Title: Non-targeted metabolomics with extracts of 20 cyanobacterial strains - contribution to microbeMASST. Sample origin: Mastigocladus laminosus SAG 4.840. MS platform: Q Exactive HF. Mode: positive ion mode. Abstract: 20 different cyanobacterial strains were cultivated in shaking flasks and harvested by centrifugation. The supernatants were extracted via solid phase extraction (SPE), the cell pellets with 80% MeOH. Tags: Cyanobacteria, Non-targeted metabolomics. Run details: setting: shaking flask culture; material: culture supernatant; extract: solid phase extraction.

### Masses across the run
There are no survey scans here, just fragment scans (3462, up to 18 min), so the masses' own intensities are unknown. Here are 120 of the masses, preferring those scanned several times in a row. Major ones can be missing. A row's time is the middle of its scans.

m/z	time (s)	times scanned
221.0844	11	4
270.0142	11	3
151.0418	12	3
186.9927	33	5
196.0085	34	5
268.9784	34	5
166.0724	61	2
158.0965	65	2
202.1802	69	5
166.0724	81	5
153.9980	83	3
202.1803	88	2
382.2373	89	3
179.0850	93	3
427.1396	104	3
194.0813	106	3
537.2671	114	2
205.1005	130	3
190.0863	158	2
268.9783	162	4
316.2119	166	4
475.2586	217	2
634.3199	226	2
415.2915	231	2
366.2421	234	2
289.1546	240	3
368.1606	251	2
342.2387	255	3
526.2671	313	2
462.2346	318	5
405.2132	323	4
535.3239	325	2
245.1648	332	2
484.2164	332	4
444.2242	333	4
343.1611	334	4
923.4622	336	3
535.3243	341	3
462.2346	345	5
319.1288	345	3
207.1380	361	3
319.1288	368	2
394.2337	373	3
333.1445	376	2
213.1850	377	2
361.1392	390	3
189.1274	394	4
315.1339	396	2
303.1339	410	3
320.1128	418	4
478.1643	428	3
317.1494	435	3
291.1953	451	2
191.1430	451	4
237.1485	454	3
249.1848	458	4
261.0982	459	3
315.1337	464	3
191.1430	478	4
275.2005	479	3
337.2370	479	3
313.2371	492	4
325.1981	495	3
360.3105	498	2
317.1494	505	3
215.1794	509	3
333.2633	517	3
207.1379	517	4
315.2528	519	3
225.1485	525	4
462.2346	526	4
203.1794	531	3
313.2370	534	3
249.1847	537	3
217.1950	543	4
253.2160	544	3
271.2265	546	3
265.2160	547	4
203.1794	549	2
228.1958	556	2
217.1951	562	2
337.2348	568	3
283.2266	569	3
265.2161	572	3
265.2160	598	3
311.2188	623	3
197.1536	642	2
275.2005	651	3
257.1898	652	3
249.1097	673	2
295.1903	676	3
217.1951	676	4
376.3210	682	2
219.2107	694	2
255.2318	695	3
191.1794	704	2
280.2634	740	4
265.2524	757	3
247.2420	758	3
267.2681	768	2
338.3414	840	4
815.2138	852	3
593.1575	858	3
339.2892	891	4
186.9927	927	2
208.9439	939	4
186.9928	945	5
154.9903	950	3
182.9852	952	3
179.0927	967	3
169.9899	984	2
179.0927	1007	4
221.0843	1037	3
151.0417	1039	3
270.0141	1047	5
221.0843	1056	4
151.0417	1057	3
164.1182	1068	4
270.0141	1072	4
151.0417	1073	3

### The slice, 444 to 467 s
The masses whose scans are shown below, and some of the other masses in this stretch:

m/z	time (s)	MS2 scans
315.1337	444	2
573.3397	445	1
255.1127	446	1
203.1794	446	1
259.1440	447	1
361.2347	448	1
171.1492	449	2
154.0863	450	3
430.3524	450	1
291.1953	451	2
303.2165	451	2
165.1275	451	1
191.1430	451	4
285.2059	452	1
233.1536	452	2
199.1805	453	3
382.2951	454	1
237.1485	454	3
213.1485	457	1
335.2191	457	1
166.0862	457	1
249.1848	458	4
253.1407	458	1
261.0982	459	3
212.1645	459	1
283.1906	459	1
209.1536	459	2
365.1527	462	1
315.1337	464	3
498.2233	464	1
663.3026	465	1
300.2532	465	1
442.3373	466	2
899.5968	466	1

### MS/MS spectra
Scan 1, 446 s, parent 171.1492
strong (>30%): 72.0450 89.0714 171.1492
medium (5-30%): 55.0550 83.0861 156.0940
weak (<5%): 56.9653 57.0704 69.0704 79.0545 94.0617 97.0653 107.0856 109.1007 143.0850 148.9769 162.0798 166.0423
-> Likely formula C9H18N2O ([M+H]+, ion C9H19N2O+).
Peak formulas, by exact mass:
- 171.1492 C9H19N2O+ precursor
- 89.0714 C3H9N2O+ loss of C6H10
- 83.0861 C6H11+ loss of C3H8N2O
- 72.0450 C3H6NO+ loss of C6H13N
- 69.0704 C5H9+
- 55.0550 C4H7+
Ranked candidates for C9H18N2O [M+H]+:
- 3-Cyclohexyl-1,1-dimethylurea, CN(C)C(=O)NC1CCCCC1: 0.28
- other: 0.72

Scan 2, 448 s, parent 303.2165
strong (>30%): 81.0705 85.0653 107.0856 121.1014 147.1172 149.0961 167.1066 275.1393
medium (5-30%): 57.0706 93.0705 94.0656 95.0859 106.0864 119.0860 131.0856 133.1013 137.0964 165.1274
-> Likely formula C16H30O5 ([M+H]+, ion C16H31O5+).
Peak formulas, by exact mass:
- 165.1274 C11H17O+
- 149.0961 C10H13O+
- 147.1172 C11H15+
- 137.0964 C9H13O+
- 133.1013 C10H13+
- 131.0856 C10H11+
- 121.1014 C9H13+
- 119.0860 C9H11+
- 107.0856 C8H11+
- 95.0859 C7H11+
- 93.0705 C7H9+
- 85.0653 C5H9O+
- 81.0705 C6H9+
- 57.0706 C4H9+

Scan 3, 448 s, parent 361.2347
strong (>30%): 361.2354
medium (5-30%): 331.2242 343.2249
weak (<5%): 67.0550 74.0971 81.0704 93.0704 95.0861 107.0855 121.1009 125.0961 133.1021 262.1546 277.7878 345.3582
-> Tentative composition C20H34NaO4+.
Peak formulas, by exact mass:
- 361.2354 C20H34NaO4+ precursor
- 343.2249 C20H32NaO3+ loss of H2O
- 331.2242 C19H32NaO3+ loss of CH2O
- 133.1021 C10H13+
- 125.0961 C8H13O+
- 121.1009 C9H13+
- 107.0855 C8H11+
- 95.0861 C7H11+
- 93.0704 C7H9+
- 81.0704 C6H9+
- 67.0550 C5H7+

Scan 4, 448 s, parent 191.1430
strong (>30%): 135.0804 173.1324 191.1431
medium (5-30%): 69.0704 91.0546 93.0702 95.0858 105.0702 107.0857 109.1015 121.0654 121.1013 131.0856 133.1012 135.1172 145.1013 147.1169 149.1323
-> Ion formula C13H19O+; adduct and structure open.
Peak formulas, by exact mass:
- 191.1431 C13H19O+ precursor
- 173.1324 C13H17+ loss of H2O
- 149.1323 C11H17+ loss of C2H2O
- 147.1169 C11H15+ loss of C2H4O
- 145.1013 C11H13+ loss of C2H6O
- 135.1172 C10H15+ loss of C3H4O
- 135.0804 C9H11O+ loss of C4H8
- 133.1012 C10H13+ loss of C3H6O
- 131.0856 C10H11+ loss of C3H8O
- 121.1013 C9H13+ loss of C4H6O
- 121.0654 C8H9O+ loss of C5H10
- 109.1015 C8H13+ loss of C5H6O
- 107.0857 C8H11+ loss of C5H8O
- 105.0702 C8H9+ loss of C5H10O
- 95.0858 C7H11+ loss of C6H8O
- 93.0702 C7H9+ loss of C6H10O
- 91.0546 C7H7+
- 69.0704 C5H9+

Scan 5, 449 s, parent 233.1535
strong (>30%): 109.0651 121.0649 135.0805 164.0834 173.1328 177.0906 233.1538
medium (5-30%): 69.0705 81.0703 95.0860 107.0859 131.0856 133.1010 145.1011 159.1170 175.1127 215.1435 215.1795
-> Ion formula C15H21O2+; adduct and structure open.
Peak formulas, by exact mass:
- 233.1538 C15H21O2+ precursor
- 215.1435 C15H19O+ loss of H2O
- 177.0906 C11H13O2+ loss of C4H8
- 175.1127 C12H15O+ loss of C3H6O
- 173.1328 C13H17+ loss of C2H4O2
- 164.0834 C10H12O2+•
- 159.1170 C12H15+ loss of C3H6O2
- 145.1011 C11H13+ loss of C4H8O2
- 135.0805 C9H11O+ loss of C6H10O
- 133.1010 C10H13+
- 131.0856 C10H11+
- 121.0649 C8H9O+
- 109.0651 C7H9O+
- 107.0859 C8H11+
- 95.0860 C7H11+
- 81.0703 C6H9+
- 69.0705 C5H9+

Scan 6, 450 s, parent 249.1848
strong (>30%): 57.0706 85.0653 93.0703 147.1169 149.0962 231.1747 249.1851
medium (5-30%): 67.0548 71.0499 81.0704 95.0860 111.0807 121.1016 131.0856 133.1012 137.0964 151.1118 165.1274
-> Ion formula C16H25O2+; adduct and structure open.
Peak formulas, by exact mass:
- 249.1851 C16H25O2+ precursor
- 231.1747 C16H23O+ loss of H2O
- 165.1274 C11H17O+ loss of C5H8O
- 151.1118 C10H15O+ loss of C6H10O
- 149.0962 C10H13O+
- 147.1169 C11H15+
- 137.0964 C9H13O+
- 133.1012 C10H13+
- 131.0856 C10H11+
- 121.1016 C9H13+
- 111.0807 C7H11O+
- 95.0860 C7H11+
- 93.0703 C7H9+
- 85.0653 C5H9O+
- 81.0704 C6H9+
- 71.0499 C4H7O+
- 67.0548 C5H7+
- 57.0706 C4H9+

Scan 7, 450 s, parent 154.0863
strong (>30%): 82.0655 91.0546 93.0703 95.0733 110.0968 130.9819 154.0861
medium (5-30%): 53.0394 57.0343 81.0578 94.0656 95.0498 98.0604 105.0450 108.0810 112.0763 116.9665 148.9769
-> Ion formula C8H12NO2+; adduct and structure open.
Peak formulas, by exact mass:
- 154.0861 C8H12NO2+ precursor
- 112.0763 C6H10NO+ loss of C2H2O
- 110.0968 C7H12N+ loss of CO2
- 108.0810 C7H10N+ loss of CH2O2
- 98.0604 C5H8NO+ loss of C3H4O
- 95.0498 C6H7O+ loss of C2H5NO
- 94.0656 C6H8N+ loss of C2H4O2
- 93.0703 C7H9+ loss of CH3NO2
- 91.0546 C7H7+ loss of CH5NO2
- 82.0655 C5H8N+ loss of C3H4O2
- 57.0343 C3H5O+ loss of C5H7NO
- 53.0394 C4H5+

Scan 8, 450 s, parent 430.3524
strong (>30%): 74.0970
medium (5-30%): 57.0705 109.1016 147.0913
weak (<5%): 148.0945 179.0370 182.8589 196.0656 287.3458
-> Formula candidates: C24H48NO5+ 0.73. Assuming C24H48NO5+: fragment formulas: 109.1016 C8H13+, 74.0970 C4H12N+, 57.0705 C4H9+. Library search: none.

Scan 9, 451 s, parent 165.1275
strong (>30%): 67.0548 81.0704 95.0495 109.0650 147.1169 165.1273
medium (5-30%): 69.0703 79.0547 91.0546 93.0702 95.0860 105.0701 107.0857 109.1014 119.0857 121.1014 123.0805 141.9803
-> Ion formula C11H17O+; adduct and structure open.
Peak formulas, by exact mass:
- 165.1273 C11H17O+ precursor
- 147.1169 C11H15+ loss of H2O
- 123.0805 C8H11O+ loss of C3H6
- 121.1014 C9H13+ loss of C2H4O
- 119.0857 C9H11+ loss of C2H6O
- 109.1014 C8H13+ loss of C3H4O
- 109.0650 C7H9O+ loss of C4H8
- 107.0857 C8H11+ loss of C3H6O
- 105.0701 C8H9+ loss of C3H8O
- 95.0860 C7H11+ loss of C4H6O
- 95.0495 C6H7O+ loss of C5H10
- 93.0702 C7H9+ loss of C4H8O
- 91.0546 C7H7+ loss of C4H10O
- 81.0704 C6H9+ loss of C5H8O
- 79.0547 C6H7+ loss of C5H10O
- 69.0703 C5H9+ loss of C6H8O
- 67.0548 C5H7+ loss of C6H10O

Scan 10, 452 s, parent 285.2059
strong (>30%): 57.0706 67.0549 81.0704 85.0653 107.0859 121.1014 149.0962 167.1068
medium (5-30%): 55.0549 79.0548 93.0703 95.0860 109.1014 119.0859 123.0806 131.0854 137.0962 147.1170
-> Ion formula C16H29O4+; adduct and structure open.
Peak formulas, by exact mass:
- 167.1068 C10H15O2+
- 149.0962 C10H13O+
- 147.1170 C11H15+
- 137.0962 C9H13O+
- 131.0854 C10H11+
- 123.0806 C8H11O+
- 121.1014 C9H13+
- 119.0859 C9H11+
- 109.1014 C8H13+
- 107.0859 C8H11+
- 95.0860 C7H11+
- 93.0703 C7H9+
- 85.0653 C5H9O+
- 81.0704 C6H9+
- 79.0548 C6H7+
- 67.0549 C5H7+
- 57.0706 C4H9+
- 55.0549 C4H7+

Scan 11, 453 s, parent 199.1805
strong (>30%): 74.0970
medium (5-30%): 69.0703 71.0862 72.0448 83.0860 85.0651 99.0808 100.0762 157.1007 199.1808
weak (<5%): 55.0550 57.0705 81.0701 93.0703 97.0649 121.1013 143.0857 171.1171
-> Likely formula C11H22N2O ([M+H]+, ion C11H23N2O+).
Peak formulas, by exact mass:
- 199.1808 C11H23N2O+ precursor
- 121.1013 C9H13+
- 100.0762 C5H10NO+ loss of C6H13N
- 99.0808 C6H11O+
- 85.0651 C5H9O+
- 83.0860 C6H11+
- 74.0970 C4H12N+
- 72.0448 C3H6NO+
- 71.0862 C5H11+
- 69.0703 C5H9+
- 55.0550 C4H7+
Ranked candidates for C11H22N2O [M+H]+:
- 3-cyclohexyl-1,1-diethylurea, CCN(CC)C(=O)NC1CCCCC1: 0.20
- other: 0.80

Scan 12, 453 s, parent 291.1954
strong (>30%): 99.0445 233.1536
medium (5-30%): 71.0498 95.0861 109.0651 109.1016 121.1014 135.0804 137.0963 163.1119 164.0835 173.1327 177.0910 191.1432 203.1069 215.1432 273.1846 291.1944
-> Ion formula C18H27O3+; adduct and structure open.
Peak formulas, by exact mass:
- 291.1944 C18H27O3+ precursor
- 273.1846 C18H25O2+ loss of H2O
- 233.1536 C15H21O2+ loss of C3H6O
- 215.1432 C15H19O+ loss of C3H8O2
- 203.1069 C13H15O2+ loss of C5H12O
- 191.1432 C13H19O+
- 177.0910 C11H13O2+
- 173.1327 C13H17+
- 163.1119 C11H15O+
- 137.0963 C9H13O+
- 135.0804 C9H11O+
- 121.1014 C9H13+
- 109.1016 C8H13+
- 109.0651 C7H9O+
- 99.0445 C5H7O2+
- 95.0861 C7H11+
- 71.0498 C4H7O+

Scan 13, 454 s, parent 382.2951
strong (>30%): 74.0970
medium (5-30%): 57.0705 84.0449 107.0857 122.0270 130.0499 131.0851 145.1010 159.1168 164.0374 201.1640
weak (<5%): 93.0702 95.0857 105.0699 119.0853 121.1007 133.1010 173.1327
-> Tentative composition C22H40NO4+.
Peak formulas, by exact mass:
- 201.1640 C15H21+
- 173.1327 C13H17+
- 159.1168 C12H15+
- 145.1010 C11H13+
- 133.1010 C10H13+
- 131.0851 C10H11+
- 130.0499 C5H8NO3+
- 119.0853 C9H11+
- 107.0857 C8H11+
- 105.0699 C8H9+
- 95.0857 C7H11+
- 84.0449 C4H6NO+
- 74.0970 C4H12N+
- 57.0705 C4H9+

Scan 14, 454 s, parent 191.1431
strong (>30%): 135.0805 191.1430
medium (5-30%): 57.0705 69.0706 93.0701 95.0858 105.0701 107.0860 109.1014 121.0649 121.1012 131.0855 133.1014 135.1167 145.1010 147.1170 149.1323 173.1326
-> Ion formula C13H19O+; adduct and structure open.
Peak formulas, by exact mass:
- 191.1430 C13H19O+ precursor
- 173.1326 C13H17+ loss of H2O
- 149.1323 C11H17+ loss of C2H2O
- 147.1170 C11H15+ loss of C2H4O
- 145.1010 C11H13+ loss of C2H6O
- 135.1167 C10H15+ loss of C3H4O
- 135.0805 C9H11O+ loss of C4H8
- 133.1014 C10H13+ loss of C3H6O
- 131.0855 C10H11+ loss of C3H8O
- 121.1012 C9H13+ loss of C4H6O
- 121.0649 C8H9O+ loss of C5H10
- 109.1014 C8H13+ loss of C5H6O
- 107.0860 C8H11+ loss of C5H8O
- 105.0701 C8H9+ loss of C5H10O
- 95.0858 C7H11+ loss of C6H8O
- 93.0701 C7H9+ loss of C6H10O
- 69.0706 C5H9+
- 57.0705 C4H9+

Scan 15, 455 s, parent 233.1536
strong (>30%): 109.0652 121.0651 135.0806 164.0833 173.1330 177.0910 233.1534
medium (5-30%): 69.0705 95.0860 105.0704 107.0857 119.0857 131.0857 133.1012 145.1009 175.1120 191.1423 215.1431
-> Ion formula C15H21O2+; adduct and structure open.
Peak formulas, by exact mass:
- 233.1534 C15H21O2+ precursor
- 215.1431 C15H19O+ loss of H2O
- 177.0910 C11H13O2+ loss of C4H8
- 175.1120 C12H15O+ loss of C3H6O
- 173.1330 C13H17+ loss of C2H4O2
- 164.0833 C10H12O2+•
- 145.1009 C11H13+ loss of C4H8O2
- 135.0806 C9H11O+ loss of C6H10O
- 133.1012 C10H13+
- 131.0857 C10H11+
- 121.0651 C8H9O+
- 119.0857 C9H11+
- 109.0652 C7H9O+
- 107.0857 C8H11+
- 105.0704 C8H9+
- 95.0860 C7H11+
- 69.0705 C5H9+

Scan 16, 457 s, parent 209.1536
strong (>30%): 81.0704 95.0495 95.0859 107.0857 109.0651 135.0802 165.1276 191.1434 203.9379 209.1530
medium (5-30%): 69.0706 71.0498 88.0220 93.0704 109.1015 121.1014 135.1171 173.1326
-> Ion formula C13H21O2+; adduct and structure open.
Peak formulas, by exact mass:
- 209.1530 C13H21O2+ precursor
- 191.1434 C13H19O+ loss of H2O
- 173.1326 C13H17+ loss of 2 H2O
- 165.1276 C11H17O+ loss of C2H4O
- 135.1171 C10H15+ loss of C3H6O2
- 135.0802 C9H11O+ loss of C4H10O
- 121.1014 C9H13+ loss of C4H8O2
- 109.1015 C8H13+
- 109.0651 C7H9O+
- 107.0857 C8H11+
- 95.0859 C7H11+
- 95.0495 C6H7O+
- 93.0704 C7H9+
- 81.0704 C6H9+
- 71.0498 C4H7O+
- 69.0706 C5H9+

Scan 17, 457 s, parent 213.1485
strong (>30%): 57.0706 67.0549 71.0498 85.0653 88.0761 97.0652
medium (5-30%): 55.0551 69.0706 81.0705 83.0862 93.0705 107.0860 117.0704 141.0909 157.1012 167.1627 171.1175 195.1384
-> Ion formula C12H21O3+; adduct and structure open.
Peak formulas, by exact mass:
- 195.1384 C12H19O2+ loss of H2O
- 141.0909 C8H13O2+ loss of C4H8O
- 117.0704 C9H9+
- 107.0860 C8H11+
- 97.0652 C6H9O+
- 93.0705 C7H9+
- 85.0653 C5H9O+
- 83.0862 C6H11+
- 81.0705 C6H9+
- 71.0498 C4H7O+
- 69.0706 C5H9+
- 67.0549 C5H7+
- 57.0706 C4H9+
- 55.0551 C4H7+
Ranked candidates for C12H22O4 [M+H-H2O]+:
- Dodecanedioic acid, O=C(O)CCCCCCCCCCC(=O)O: 0.15
- other: 0.85

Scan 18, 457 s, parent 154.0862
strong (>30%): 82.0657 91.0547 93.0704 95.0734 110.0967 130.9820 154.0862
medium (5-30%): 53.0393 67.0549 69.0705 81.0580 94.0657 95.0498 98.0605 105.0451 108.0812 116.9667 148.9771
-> Ion formula C8H12NO2+; adduct and structure open.
Peak formulas, by exact mass:
- 154.0862 C8H12NO2+ precursor
- 110.0967 C7H12N+ loss of CO2
- 108.0812 C7H10N+ loss of CH2O2
- 98.0605 C5H8NO+ loss of C3H4O
- 95.0498 C6H7O+ loss of C2H5NO
- 94.0657 C6H8N+ loss of C2H4O2
- 93.0704 C7H9+ loss of CH3NO2
- 91.0547 C7H7+ loss of CH5NO2
- 82.0657 C5H8N+ loss of C3H4O2
- 69.0705 C5H9+ loss of C3H3NO2
- 67.0549 C5H7+ loss of C3H5NO2
- 53.0393 C4H5+

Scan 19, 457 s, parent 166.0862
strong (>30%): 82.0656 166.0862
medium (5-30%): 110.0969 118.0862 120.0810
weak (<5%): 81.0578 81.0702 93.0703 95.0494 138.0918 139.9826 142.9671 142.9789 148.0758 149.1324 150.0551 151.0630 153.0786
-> Ion formula C9H12NO2+; adduct and structure open.
Peak formulas, by exact mass:
- 166.0862 C9H12NO2+ precursor
- 150.0551 C8H8NO2+ loss of CH4
- 148.0758 C9H10NO+ loss of H2O
- 138.0918 C8H12NO+ loss of CO
- 120.0810 C8H10N+ loss of CH2O2
- 110.0969 C7H12N+ loss of C2O2
- 95.0494 C6H7O+ loss of C3H5NO
- 93.0703 C7H9+ loss of C2H3NO2
- 82.0656 C5H8N+ loss of C4H4O2
- 81.0702 C6H9+ loss of C3H3NO2

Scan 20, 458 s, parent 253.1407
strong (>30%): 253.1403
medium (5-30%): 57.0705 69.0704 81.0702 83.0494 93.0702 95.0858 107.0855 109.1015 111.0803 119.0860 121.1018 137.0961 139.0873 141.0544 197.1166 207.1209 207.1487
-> Tentative composition C12H22NaO4+. This spectrum alone may not be enough to confirm it.
Peak formulas, by exact mass:
- 253.1403 C12H22NaO4+ precursor
- 141.0544 C7H9O3+
- 137.0961 C9H13O+
- 121.1018 C9H13+
- 119.0860 C9H11+
- 111.0803 C7H11O+
- 109.1015 C8H13+
- 107.0855 C8H11+
- 95.0858 C7H11+
- 93.0702 C7H9+
- 83.0494 C5H7O+
- 81.0702 C6H9+
- 69.0704 C5H9+
- 57.0705 C4H9+

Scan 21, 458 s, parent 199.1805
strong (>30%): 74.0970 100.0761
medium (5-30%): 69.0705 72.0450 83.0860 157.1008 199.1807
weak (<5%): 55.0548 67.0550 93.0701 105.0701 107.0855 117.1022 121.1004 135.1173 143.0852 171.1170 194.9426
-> Likely formula C11H22N2O ([M+H]+, ion C11H23N2O+).
Peak formulas, by exact mass:
- 199.1807 C11H23N2O+ precursor
- 100.0761 C5H10NO+ loss of C6H13N
- 83.0860 C6H11+
- 74.0970 C4H12N+
- 72.0450 C3H6NO+
- 69.0705 C5H9+
- 55.0548 C4H7+
Ranked candidates for C11H22N2O [M+H]+:
- 3-cyclohexyl-1,1-diethylurea, CCN(CC)C(=O)NC1CCCCC1: 0.20
- other: 0.80

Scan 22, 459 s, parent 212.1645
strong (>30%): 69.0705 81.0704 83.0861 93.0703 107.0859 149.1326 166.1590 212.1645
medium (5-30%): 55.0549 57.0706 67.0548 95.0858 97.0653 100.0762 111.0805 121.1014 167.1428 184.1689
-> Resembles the [M+H-H2O]+ spectrum of Dodecanedioic acid (O=C(O)CCCCCCCCCCC(=O)O, m/z 213.1485); the precursor differs by +HN -O. (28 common, 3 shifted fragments) That gives C12H22NO2+. Suggests O replaced by NH (such as acid to amide). The formula is firmer than the structure.
Peak formulas, by exact mass:
- 212.1645 C12H22NO2+ precursor
- 167.1428 C11H19O+ loss of CH3NO
- 166.1590 C11H20N+ loss of CH2O2
- 149.1326 C11H17+ loss of CH5NO2
- 121.1014 C9H13+ loss of C3H9NO2
- 111.0805 C7H11O+
- 107.0859 C8H11+
- 97.0653 C6H9O+
- 95.0858 C7H11+
- 93.0703 C7H9+
- 83.0861 C6H11+
- 81.0704 C6H9+
- 69.0705 C5H9+
- 67.0548 C5H7+
- 57.0706 C4H9+
- 55.0549 C4H7+

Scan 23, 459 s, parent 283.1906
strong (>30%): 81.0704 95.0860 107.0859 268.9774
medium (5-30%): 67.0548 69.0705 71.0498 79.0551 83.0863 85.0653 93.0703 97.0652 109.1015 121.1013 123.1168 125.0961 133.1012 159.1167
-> Ion formula C16H27O4+; adduct and structure open.
Peak formulas, by exact mass:
- 133.1012 C10H13+
- 125.0961 C8H13O+
- 123.1168 C9H15+
- 121.1013 C9H13+
- 109.1015 C8H13+
- 107.0859 C8H11+
- 97.0652 C6H9O+
- 95.0860 C7H11+
- 93.0703 C7H9+
- 85.0653 C5H9O+
- 83.0863 C6H11+
- 81.0704 C6H9+
- 79.0551 C6H7+
- 71.0498 C4H7O+
- 69.0705 C5H9+
- 67.0548 C5H7+

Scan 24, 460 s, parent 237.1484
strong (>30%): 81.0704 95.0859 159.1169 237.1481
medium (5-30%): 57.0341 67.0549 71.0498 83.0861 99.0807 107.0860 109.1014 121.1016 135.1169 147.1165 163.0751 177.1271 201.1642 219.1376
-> Ion formula C14H21O3+; adduct and structure open.
Peak formulas, by exact mass:
- 237.1481 C14H21O3+ precursor
- 219.1376 C14H19O2+ loss of H2O
- 177.1271 C12H17O+ loss of C2H4O2
- 163.0751 C10H11O2+ loss of C4H10O
- 159.1169 C12H15+ loss of C2H6O3
- 147.1165 C11H15+ loss of C3H6O3
- 135.1169 C10H15+
- 121.1016 C9H13+
- 109.1014 C8H13+
- 107.0860 C8H11+
- 99.0807 C6H11O+
- 95.0859 C7H11+
- 83.0861 C6H11+
- 81.0704 C6H9+
- 71.0498 C4H7O+
- 67.0549 C5H7+
- 57.0341 C3H5O+

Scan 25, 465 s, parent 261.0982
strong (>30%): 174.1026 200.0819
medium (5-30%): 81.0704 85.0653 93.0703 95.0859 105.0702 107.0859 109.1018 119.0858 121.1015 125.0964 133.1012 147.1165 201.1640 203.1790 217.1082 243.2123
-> Likely formula C12H12N4O3 ([M+H]+, ion C12H13N4O3+).
Peak formulas, by exact mass:
- 217.1082 C11H13N4O+ loss of CO2
- 200.0819 C11H10N3O+ loss of CH3NO2
- 174.1026 C10H12N3+ loss of C2HNO3
- 133.1012 C10H13+
- 121.1015 C9H13+
- 119.0858 C9H11+
- 107.0859 C8H11+
- 105.0702 C8H9+
- 93.0703 C7H9+
- 85.0653 C5H9O+
- 81.0704 C6H9+

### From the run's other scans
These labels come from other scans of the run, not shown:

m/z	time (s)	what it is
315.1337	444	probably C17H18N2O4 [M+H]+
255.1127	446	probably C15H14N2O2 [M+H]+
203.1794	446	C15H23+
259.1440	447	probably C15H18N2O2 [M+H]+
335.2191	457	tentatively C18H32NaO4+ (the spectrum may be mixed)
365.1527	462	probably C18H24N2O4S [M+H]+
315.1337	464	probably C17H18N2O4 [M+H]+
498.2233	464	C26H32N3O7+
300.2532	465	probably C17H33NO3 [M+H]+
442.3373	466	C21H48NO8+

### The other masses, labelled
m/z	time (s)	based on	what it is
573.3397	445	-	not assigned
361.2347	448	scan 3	tentatively C20H34NaO4+
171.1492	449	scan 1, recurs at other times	probably C9H18N2O [M+H]+ (perhaps background, or a peak's tail)
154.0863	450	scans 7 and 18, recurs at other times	C8H12NO2+ (perhaps background, or a peak's tail)
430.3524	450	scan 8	not assigned
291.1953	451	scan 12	C18H27O3+
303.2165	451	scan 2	probably C16H30O5 [M+H]+
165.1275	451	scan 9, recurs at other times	C11H17O+ (perhaps background, or a peak's tail)
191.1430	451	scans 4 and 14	C13H19O+
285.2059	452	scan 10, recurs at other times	C16H29O4+ (perhaps background, or a peak's tail)
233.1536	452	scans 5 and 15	C15H21O2+
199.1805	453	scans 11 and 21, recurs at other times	probably C11H22N2O [M+H]+ (perhaps background, or a peak's tail)
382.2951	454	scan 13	tentatively C22H40NO4+
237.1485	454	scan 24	C14H21O3+
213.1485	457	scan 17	C12H21O3+
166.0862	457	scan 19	C9H12NO2+
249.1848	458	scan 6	C16H25O2+
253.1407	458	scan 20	tentatively C12H22NaO4+
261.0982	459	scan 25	probably C12H12N4O3 [M+H]+
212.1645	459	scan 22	C12H22NO2+
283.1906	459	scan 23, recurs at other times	C16H27O4+ (perhaps background, or a peak's tail)
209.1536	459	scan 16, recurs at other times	C13H21O2+ (perhaps background, or a peak's tail)
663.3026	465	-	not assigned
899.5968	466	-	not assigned